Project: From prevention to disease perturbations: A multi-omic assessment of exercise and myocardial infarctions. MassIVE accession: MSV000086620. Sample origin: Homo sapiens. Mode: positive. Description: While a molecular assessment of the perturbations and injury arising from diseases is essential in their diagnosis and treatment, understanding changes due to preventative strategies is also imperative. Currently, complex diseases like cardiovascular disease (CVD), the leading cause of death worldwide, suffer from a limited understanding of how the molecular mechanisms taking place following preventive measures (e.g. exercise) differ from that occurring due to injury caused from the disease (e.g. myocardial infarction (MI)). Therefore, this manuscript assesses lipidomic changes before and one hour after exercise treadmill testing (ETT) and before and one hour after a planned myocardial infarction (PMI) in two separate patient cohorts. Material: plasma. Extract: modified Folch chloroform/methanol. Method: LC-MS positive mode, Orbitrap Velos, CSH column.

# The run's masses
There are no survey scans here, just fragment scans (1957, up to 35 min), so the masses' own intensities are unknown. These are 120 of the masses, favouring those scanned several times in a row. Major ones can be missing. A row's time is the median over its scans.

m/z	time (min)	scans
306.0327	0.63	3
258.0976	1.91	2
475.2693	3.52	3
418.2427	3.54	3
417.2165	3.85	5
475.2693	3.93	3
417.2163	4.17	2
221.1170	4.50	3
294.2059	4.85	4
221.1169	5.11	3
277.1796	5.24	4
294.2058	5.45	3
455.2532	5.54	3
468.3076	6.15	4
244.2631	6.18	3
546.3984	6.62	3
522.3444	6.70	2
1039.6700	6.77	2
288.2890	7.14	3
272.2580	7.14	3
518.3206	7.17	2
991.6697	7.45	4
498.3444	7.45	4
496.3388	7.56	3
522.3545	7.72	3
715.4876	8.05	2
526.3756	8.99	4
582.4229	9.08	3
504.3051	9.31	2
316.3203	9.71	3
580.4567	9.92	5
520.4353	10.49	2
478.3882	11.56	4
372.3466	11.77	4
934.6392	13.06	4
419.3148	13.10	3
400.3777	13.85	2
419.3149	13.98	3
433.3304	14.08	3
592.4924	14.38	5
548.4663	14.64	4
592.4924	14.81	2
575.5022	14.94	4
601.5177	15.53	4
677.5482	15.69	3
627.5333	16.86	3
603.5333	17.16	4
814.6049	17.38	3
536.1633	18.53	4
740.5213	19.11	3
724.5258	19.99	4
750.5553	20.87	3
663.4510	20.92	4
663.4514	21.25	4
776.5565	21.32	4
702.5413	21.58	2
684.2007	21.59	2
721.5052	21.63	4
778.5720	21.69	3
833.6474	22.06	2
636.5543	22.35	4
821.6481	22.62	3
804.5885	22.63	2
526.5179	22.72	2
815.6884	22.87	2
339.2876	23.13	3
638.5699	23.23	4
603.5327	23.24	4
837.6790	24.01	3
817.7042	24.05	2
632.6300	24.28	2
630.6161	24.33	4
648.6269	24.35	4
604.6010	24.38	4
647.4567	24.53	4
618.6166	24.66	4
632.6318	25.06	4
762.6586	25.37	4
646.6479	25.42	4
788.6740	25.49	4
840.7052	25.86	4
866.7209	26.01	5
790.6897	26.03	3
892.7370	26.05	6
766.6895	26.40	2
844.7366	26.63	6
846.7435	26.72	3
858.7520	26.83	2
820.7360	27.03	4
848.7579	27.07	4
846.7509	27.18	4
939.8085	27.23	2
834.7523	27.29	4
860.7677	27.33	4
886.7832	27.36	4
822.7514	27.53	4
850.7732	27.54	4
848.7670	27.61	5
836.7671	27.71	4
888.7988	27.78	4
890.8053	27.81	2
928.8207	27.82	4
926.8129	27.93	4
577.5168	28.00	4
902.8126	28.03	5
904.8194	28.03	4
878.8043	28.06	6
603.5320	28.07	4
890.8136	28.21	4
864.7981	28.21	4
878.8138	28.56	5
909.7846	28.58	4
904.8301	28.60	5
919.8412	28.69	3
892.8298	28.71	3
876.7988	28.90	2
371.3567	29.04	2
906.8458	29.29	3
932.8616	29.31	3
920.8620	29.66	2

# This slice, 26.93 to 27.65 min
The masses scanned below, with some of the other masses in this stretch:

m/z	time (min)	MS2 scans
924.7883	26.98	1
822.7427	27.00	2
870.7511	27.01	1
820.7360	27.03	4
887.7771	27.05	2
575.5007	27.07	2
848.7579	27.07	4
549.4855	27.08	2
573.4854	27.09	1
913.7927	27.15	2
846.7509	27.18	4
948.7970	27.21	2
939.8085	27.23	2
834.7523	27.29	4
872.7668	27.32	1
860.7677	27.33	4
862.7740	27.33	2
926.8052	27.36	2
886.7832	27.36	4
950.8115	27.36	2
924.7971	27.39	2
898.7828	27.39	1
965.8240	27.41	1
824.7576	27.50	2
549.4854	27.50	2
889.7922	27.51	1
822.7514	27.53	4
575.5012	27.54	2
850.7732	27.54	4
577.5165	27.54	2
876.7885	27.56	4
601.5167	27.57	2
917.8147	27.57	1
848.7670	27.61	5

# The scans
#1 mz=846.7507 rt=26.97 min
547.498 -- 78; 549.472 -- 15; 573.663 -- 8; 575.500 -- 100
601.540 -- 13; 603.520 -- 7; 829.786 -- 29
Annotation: Composition C53H100NO6+; not identified further. Class: Glycerolipids.
Peaks: 547.498 C35H65NO3+•; 575.500 C37H67O4+; 601.540 C36H73O6+

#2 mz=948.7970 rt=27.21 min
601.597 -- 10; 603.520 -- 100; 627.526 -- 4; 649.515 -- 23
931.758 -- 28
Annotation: Best ion formula, uncertain: C61H106NO6+.
Peaks: 603.520 C38H69NO4+•; 649.515 C43H69O4+

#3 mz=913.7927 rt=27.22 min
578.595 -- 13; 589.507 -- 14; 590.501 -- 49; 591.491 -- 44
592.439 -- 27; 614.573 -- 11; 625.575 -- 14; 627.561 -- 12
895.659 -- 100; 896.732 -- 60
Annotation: Best ion formula, uncertain: C57H105N2O6+. This ion alone may not settle the call.

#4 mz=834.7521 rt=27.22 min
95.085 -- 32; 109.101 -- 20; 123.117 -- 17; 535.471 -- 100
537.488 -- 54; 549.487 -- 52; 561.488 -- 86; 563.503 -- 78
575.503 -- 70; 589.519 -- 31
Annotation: [M+NH4]+ of TG 49:2, C52H96O6 (rule-based lipid annotation).
Peaks: 95.085 C7H11+; 109.101 C8H13+; 123.117 C9H15+; 535.471 C34H63O4+; 537.488 C34H65O4+; 549.487 C35H65O4+; 561.488 C36H65O4+; 563.503 C36H67O4+; 575.503 C37H67O4+; 589.519 C38H69O4+

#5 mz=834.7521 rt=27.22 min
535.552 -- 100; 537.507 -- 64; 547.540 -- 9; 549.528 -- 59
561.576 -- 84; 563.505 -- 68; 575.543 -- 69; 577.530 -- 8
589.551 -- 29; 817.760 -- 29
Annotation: Composition C52H100NO6+; not identified further.

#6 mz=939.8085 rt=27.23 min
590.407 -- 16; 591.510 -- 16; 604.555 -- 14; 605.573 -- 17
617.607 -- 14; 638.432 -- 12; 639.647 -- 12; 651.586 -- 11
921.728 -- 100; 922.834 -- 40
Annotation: Best ion formula, uncertain: C59H107N2O6+. This ion alone may not settle the call.

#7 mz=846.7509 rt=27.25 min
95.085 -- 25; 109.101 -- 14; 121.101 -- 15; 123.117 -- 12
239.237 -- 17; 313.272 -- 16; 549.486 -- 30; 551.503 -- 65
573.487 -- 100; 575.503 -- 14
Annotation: Level 3: TG 50:3 | C53H96O6 | [M+NH4]+. Sum composition; the individual chains are not resolved.
Peaks: 95.085 C7H11+; 109.101 C8H13+; 121.101 C9H13+; 123.117 C9H15+; 239.237 C16H31O+; 549.486 C35H65O4+; 551.503 C35H67O4+; 573.487 C37H65O4+; 575.503 C37H67O4+

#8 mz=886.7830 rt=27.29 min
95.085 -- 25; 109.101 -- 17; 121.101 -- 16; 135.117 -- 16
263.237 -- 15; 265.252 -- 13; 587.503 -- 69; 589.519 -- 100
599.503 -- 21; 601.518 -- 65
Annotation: [M+NH4]+ of TG 53:4, C56H100O6 (rule-based lipid annotation). Sum composition; the individual chains are not resolved.
Peaks: 95.085 C7H11+; 109.101 C8H13+; 121.101 C9H13+; 135.117 C10H15+; 263.237 C18H31O+; 265.252 C18H33O+; 587.503 C38H67O4+; 589.519 C38H69O4+; 599.503 C39H67O4+; 601.518 C39H69O4+

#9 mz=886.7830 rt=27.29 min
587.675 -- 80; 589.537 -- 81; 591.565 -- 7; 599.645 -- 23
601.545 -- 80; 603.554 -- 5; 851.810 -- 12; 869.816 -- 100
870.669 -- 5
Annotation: Best ion formula, uncertain: C56H104NO6+.

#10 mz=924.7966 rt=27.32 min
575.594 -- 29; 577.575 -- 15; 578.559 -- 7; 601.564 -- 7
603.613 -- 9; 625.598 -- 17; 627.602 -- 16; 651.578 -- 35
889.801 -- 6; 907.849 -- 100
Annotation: Composition C59H106NO6+; not identified further. This scan alone may not settle the call.

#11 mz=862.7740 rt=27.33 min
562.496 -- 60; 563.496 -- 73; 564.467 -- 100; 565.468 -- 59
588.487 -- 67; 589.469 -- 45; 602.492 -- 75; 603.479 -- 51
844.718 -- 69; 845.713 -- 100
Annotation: Composition C54H102NO6+; not identified further. The selected precursor is its M+2 isotope peak.

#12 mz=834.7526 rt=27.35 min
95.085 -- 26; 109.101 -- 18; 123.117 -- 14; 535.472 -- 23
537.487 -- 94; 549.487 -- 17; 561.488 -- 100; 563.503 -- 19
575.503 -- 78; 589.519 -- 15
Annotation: Level 3: TG 49:2 | C52H96O6 | [M+NH4]+.
Peaks: 95.085 C7H11+; 109.101 C8H13+; 123.117 C9H15+; 535.472 C34H63O4+; 537.487 C34H65O4+; 549.487 C35H65O4+; 561.488 C36H65O4+; 563.503 C36H67O4+; 575.503 C37H67O4+; 589.519 C38H69O4+

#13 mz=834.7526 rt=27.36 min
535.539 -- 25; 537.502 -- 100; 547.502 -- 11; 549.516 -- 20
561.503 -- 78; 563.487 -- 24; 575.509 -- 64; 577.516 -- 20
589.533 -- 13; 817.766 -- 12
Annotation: Composition C52H100NO6+; not identified further. This scan alone may not settle the call.

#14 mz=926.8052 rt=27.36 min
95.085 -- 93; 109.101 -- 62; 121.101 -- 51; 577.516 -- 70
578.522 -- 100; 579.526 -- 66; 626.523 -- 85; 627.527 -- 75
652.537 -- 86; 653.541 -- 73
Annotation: Composition C59H106NO6+; not identified further. Class: Glycerolipids. The selected precursor is its M+2 isotope peak.

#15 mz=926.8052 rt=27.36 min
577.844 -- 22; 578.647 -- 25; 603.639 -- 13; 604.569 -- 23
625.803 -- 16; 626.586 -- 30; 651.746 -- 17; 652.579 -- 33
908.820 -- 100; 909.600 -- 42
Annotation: Composition C59H106NO6+; not identified further. The selected precursor is its M+2 isotope peak.

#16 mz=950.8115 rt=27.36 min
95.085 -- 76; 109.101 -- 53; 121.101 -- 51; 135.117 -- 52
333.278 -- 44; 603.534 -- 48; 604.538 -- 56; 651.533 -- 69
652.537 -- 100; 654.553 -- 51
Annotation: triacylglycerol; TG 58:7; C61H104O6; [M+NH4]+. Only the total of carbons and double bonds is known.
Peaks: 95.085 C7H11+; 109.101 C8H13+; 121.101 C9H13+; 135.117 C10H15+; 333.278 C22H37O2+; 603.534 C39H71O4+; 651.533 C43H71O4+

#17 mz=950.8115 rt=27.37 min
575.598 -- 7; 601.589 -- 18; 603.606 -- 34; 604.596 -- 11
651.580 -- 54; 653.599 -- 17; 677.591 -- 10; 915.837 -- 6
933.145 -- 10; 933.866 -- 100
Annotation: Best ion formula, uncertain: C61H108NO6+.

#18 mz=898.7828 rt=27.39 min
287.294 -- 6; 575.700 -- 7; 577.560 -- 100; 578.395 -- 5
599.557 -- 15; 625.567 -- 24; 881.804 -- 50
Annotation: Composition C57H104NO6+; not identified further. Class: Glycerolipids. This scan alone may not settle the call.
Peaks: 287.294 C18H39O2+; 577.560 C41H71N+•

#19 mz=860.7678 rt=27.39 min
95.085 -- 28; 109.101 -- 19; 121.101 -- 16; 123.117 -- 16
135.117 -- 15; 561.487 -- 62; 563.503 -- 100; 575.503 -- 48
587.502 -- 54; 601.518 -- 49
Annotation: [M+NH4]+ of TG 51:3, C54H98O6 (rule-based lipid annotation).
Peaks: 95.085 C7H11+; 109.101 C8H13+; 121.101 C9H13+; 123.117 C9H15+; 135.117 C10H15+; 561.487 C36H65O4+; 563.503 C36H67O4+; 575.503 C37H67O4+; 587.502 C38H67O4+; 601.518 C39H69O4+

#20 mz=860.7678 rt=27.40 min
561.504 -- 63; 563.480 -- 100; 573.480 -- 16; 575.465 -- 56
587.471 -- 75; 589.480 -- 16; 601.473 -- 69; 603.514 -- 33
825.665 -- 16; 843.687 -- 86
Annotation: Best ion formula, uncertain: C54H102NO6+. Some main peaks are unassigned, so the spectrum may be mixed.

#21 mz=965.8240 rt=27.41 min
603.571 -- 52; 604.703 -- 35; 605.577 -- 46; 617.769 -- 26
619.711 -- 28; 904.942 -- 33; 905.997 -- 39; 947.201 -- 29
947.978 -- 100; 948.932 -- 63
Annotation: Best ion formula, uncertain: C61H109N2O6+. This ion alone may not settle the call.

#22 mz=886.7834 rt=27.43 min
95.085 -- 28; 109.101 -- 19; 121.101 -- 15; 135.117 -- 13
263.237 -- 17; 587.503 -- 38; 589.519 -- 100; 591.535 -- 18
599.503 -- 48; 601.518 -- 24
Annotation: Lipid: TG 53:4 (C56H100O6, [M+NH4]+). Sum composition; the individual chains are not resolved.
Peaks: 95.085 C7H11+; 109.101 C8H13+; 121.101 C9H13+; 135.117 C10H15+; 263.237 C18H31O+; 587.503 C38H67O4+; 589.519 C38H69O4+; 591.535 C38H71O4+; 599.503 C39H67O4+; 601.518 C39H69O4+

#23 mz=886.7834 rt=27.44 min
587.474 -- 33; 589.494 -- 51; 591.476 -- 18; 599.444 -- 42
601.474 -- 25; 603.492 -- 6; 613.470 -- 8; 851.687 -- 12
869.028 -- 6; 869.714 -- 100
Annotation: Best ion formula, uncertain: C56H104NO6+. Some main peaks are unassigned, so the spectrum may be mixed.

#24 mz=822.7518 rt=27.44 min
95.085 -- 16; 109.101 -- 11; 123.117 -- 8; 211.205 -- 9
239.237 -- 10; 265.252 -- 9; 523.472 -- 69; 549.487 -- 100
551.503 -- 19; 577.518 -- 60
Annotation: triacylglycerol; TG 48:1; C51H96O6; [M+NH4]+. Only the total of carbons and double bonds is known.
Peaks: 95.085 C7H11+; 109.101 C8H13+; 123.117 C9H15+; 211.205 C14H27O+; 239.237 C16H31O+; 265.252 C18H33O+; 523.472 C33H63O4+; 549.487 C35H65O4+; 551.503 C35H67O4+; 577.518 C37H69O4+

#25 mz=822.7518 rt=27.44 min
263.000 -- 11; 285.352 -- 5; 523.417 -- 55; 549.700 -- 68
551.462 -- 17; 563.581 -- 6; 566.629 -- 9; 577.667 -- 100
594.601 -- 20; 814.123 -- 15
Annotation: Best ion formula, uncertain: C51H100NO6+.

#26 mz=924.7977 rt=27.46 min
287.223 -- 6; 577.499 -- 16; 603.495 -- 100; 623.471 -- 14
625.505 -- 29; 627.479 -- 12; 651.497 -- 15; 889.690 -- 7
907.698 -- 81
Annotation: Best ion formula, uncertain: C59H106NO6+.
Peaks: 287.223 C16H31O4+; 577.499 C40H65O2+; 603.495 C38H67O5+; 625.505 C40H67NO4+•

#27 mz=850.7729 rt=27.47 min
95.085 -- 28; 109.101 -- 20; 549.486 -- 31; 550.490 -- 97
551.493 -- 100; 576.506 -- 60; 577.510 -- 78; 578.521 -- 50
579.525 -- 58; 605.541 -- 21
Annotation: Best ion formula, uncertain: C53H102NO6+. The selected precursor is its M+2 isotope peak.

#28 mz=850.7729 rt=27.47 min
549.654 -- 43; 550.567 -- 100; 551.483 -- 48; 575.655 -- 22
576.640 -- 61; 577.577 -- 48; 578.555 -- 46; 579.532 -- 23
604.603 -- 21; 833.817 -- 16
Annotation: Best ion formula, uncertain: C53H102NO6+. The selected precursor is its M+2 isotope peak.

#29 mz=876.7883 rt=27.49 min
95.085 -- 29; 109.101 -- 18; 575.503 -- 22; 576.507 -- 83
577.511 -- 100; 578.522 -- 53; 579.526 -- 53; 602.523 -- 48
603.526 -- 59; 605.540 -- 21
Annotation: Composition C55H104NO6+; not identified further. The selected precursor is its M+2 isotope peak.

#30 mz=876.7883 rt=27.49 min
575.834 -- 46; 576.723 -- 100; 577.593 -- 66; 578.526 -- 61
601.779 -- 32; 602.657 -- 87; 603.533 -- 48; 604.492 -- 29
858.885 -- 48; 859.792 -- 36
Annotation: Best ion formula, uncertain: C55H104NO6+. The selected precursor is its M+2 isotope peak.

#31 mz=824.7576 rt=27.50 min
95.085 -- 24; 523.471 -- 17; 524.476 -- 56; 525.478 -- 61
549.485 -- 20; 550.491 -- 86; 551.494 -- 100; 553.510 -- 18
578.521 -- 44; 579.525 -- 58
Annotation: Best ion formula, uncertain: C51H100NO6+. The selected precursor is its M+2 isotope peak.

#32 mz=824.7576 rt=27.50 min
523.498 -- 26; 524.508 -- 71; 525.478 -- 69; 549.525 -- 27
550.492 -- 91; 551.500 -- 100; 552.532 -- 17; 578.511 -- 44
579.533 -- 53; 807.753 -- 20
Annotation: Best ion formula, uncertain: C51H100NO6+. The selected precursor is its M+2 isotope peak.

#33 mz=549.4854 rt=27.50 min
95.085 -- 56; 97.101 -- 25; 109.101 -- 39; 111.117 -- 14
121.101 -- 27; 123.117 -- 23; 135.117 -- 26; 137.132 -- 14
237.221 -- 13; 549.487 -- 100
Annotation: Composition C35H65O4+; not identified further. Class: Glycerolipids.
Peaks: 95.085 C7H11+; 97.101 C7H13+; 109.101 C8H13+; 111.117 C8H15+; 121.101 C9H13+; 123.117 C9H15+; 135.117 C10H15+; 137.132 C10H17+; 237.221 C16H29O+; 549.487 precursor

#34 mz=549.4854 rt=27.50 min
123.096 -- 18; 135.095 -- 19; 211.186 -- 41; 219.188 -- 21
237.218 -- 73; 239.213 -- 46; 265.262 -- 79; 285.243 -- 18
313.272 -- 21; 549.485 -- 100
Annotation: Composition C35H65O4+; not identified further. This scan alone may not settle the call. Some main peaks are unassigned, so the spectrum may be mixed.

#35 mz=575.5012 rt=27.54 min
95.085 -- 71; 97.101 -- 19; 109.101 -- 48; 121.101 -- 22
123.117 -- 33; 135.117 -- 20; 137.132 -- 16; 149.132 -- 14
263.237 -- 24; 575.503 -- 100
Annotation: Composition C37H67O4+; not identified further. Class: Glycerolipids.
Peaks: 95.085 C7H11+; 97.101 C7H13+; 109.101 C8H13+; 121.101 C9H13+; 123.117 C9H15+; 135.117 C10H15+; 137.132 C10H17+; 149.132 C11H17+; 263.237 C18H31O+; 575.503 precursor

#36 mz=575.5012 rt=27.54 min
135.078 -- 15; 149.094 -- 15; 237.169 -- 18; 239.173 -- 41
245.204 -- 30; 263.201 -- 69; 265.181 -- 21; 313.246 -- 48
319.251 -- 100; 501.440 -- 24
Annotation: Best ion formula, uncertain: C37H67O4+. This scan alone may not settle the call. Some main peaks are unassigned, so the spectrum may be mixed.

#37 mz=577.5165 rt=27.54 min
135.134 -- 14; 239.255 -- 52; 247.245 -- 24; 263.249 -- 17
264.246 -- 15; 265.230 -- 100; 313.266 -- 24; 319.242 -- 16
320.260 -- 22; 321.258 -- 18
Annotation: Best ion formula, uncertain: C37H69O4+. This scan alone may not settle the call. Some main peaks are unassigned, so the spectrum may be mixed.

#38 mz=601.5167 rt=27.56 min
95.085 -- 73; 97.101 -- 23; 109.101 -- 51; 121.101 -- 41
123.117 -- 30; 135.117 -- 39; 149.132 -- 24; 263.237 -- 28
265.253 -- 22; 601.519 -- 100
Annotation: Best ion formula, uncertain: C39H69O4+.
Peaks: 95.085 C7H11+; 97.101 C7H13+; 109.101 C8H13+; 121.101 C9H13+; 123.117 C9H15+; 135.117 C10H15+; 149.132 C11H17+; 263.237 C18H31O+; 265.253 C18H33O+; 601.519 precursor

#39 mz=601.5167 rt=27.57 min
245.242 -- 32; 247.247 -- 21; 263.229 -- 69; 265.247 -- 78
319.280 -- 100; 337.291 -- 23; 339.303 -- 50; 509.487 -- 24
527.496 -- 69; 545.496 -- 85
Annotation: Best ion formula, uncertain: C39H69O4+. Some main peaks are unassigned, so the spectrum may be mixed.

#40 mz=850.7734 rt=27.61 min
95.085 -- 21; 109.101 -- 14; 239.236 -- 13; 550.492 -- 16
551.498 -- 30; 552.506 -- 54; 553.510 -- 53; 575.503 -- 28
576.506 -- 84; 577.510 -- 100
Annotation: Composition C53H102NO6+; not identified further. The selected precursor is its M+2 isotope peak.

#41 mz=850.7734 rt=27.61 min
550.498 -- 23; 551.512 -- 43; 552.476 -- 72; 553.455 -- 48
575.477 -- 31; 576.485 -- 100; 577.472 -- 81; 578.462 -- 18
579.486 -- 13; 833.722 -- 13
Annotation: Best ion formula, uncertain: C53H102NO6+. The selected precursor is its M+2 isotope peak.

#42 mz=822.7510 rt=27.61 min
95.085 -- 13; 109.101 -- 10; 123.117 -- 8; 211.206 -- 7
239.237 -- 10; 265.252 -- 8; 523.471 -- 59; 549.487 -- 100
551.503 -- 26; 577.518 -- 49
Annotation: triacylglycerol; TG 48:1; C51H96O6; [M+NH4]+. Sum composition; the individual chains are not resolved.
Peaks: 95.085 C7H11+; 109.101 C8H13+; 123.117 C9H15+; 211.206 C14H27O+; 239.237 C16H31O+; 265.252 C18H33O+; 523.471 C33H63O4+; 549.487 C35H65O4+; 551.503 C35H67O4+; 577.518 C37H69O4+

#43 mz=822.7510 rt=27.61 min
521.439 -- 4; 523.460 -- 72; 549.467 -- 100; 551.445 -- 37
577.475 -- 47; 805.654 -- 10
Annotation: Best ion formula, uncertain: C51H100NO6+. This scan alone may not settle the call. Some main peaks are unassigned, so the spectrum may be mixed.

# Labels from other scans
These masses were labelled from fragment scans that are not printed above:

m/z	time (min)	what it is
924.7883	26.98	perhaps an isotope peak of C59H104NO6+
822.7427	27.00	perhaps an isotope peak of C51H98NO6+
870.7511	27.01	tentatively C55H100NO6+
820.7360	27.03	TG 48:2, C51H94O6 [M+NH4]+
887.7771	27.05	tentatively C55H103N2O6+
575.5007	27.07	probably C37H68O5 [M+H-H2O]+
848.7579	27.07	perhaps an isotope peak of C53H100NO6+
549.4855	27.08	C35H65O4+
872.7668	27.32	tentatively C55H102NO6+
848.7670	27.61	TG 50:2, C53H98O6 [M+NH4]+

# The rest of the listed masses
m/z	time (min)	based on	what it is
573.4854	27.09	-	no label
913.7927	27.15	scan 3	tentatively C57H105N2O6+
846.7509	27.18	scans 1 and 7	TG 50:3, C53H96O6 [M+NH4]+
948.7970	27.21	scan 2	tentatively C61H106NO6+
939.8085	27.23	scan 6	tentatively C59H107N2O6+
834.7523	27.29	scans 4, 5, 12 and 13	TG 49:2, C52H96O6 [M+NH4]+
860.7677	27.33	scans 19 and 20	TG 51:3, C54H98O6 [M+NH4]+
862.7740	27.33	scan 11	perhaps an isotope peak of C54H102NO6+
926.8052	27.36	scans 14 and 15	perhaps an isotope peak of C59H106NO6+
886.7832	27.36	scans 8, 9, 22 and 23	TG 53:4, C56H100O6 [M+NH4]+
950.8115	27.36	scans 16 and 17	TG 58:7, C61H104O6 [M+NH4]+
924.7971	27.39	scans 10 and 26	probably C59H106NO6+
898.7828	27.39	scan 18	probably C57H104NO6+
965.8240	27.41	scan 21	tentatively C61H109N2O6+
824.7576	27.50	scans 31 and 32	perhaps an isotope peak of C51H100NO6+
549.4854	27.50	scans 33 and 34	C35H65O4+
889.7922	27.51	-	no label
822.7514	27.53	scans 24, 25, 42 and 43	TG 48:1, C51H96O6 [M+NH4]+
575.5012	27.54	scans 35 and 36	C37H67O4+
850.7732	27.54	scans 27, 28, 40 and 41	perhaps an isotope peak of C53H102NO6+
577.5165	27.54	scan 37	tentatively C37H69O4+ (the spectrum may be mixed)
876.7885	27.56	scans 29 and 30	perhaps an isotope peak of C55H104NO6+
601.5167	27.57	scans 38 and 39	tentatively C39H69O4+
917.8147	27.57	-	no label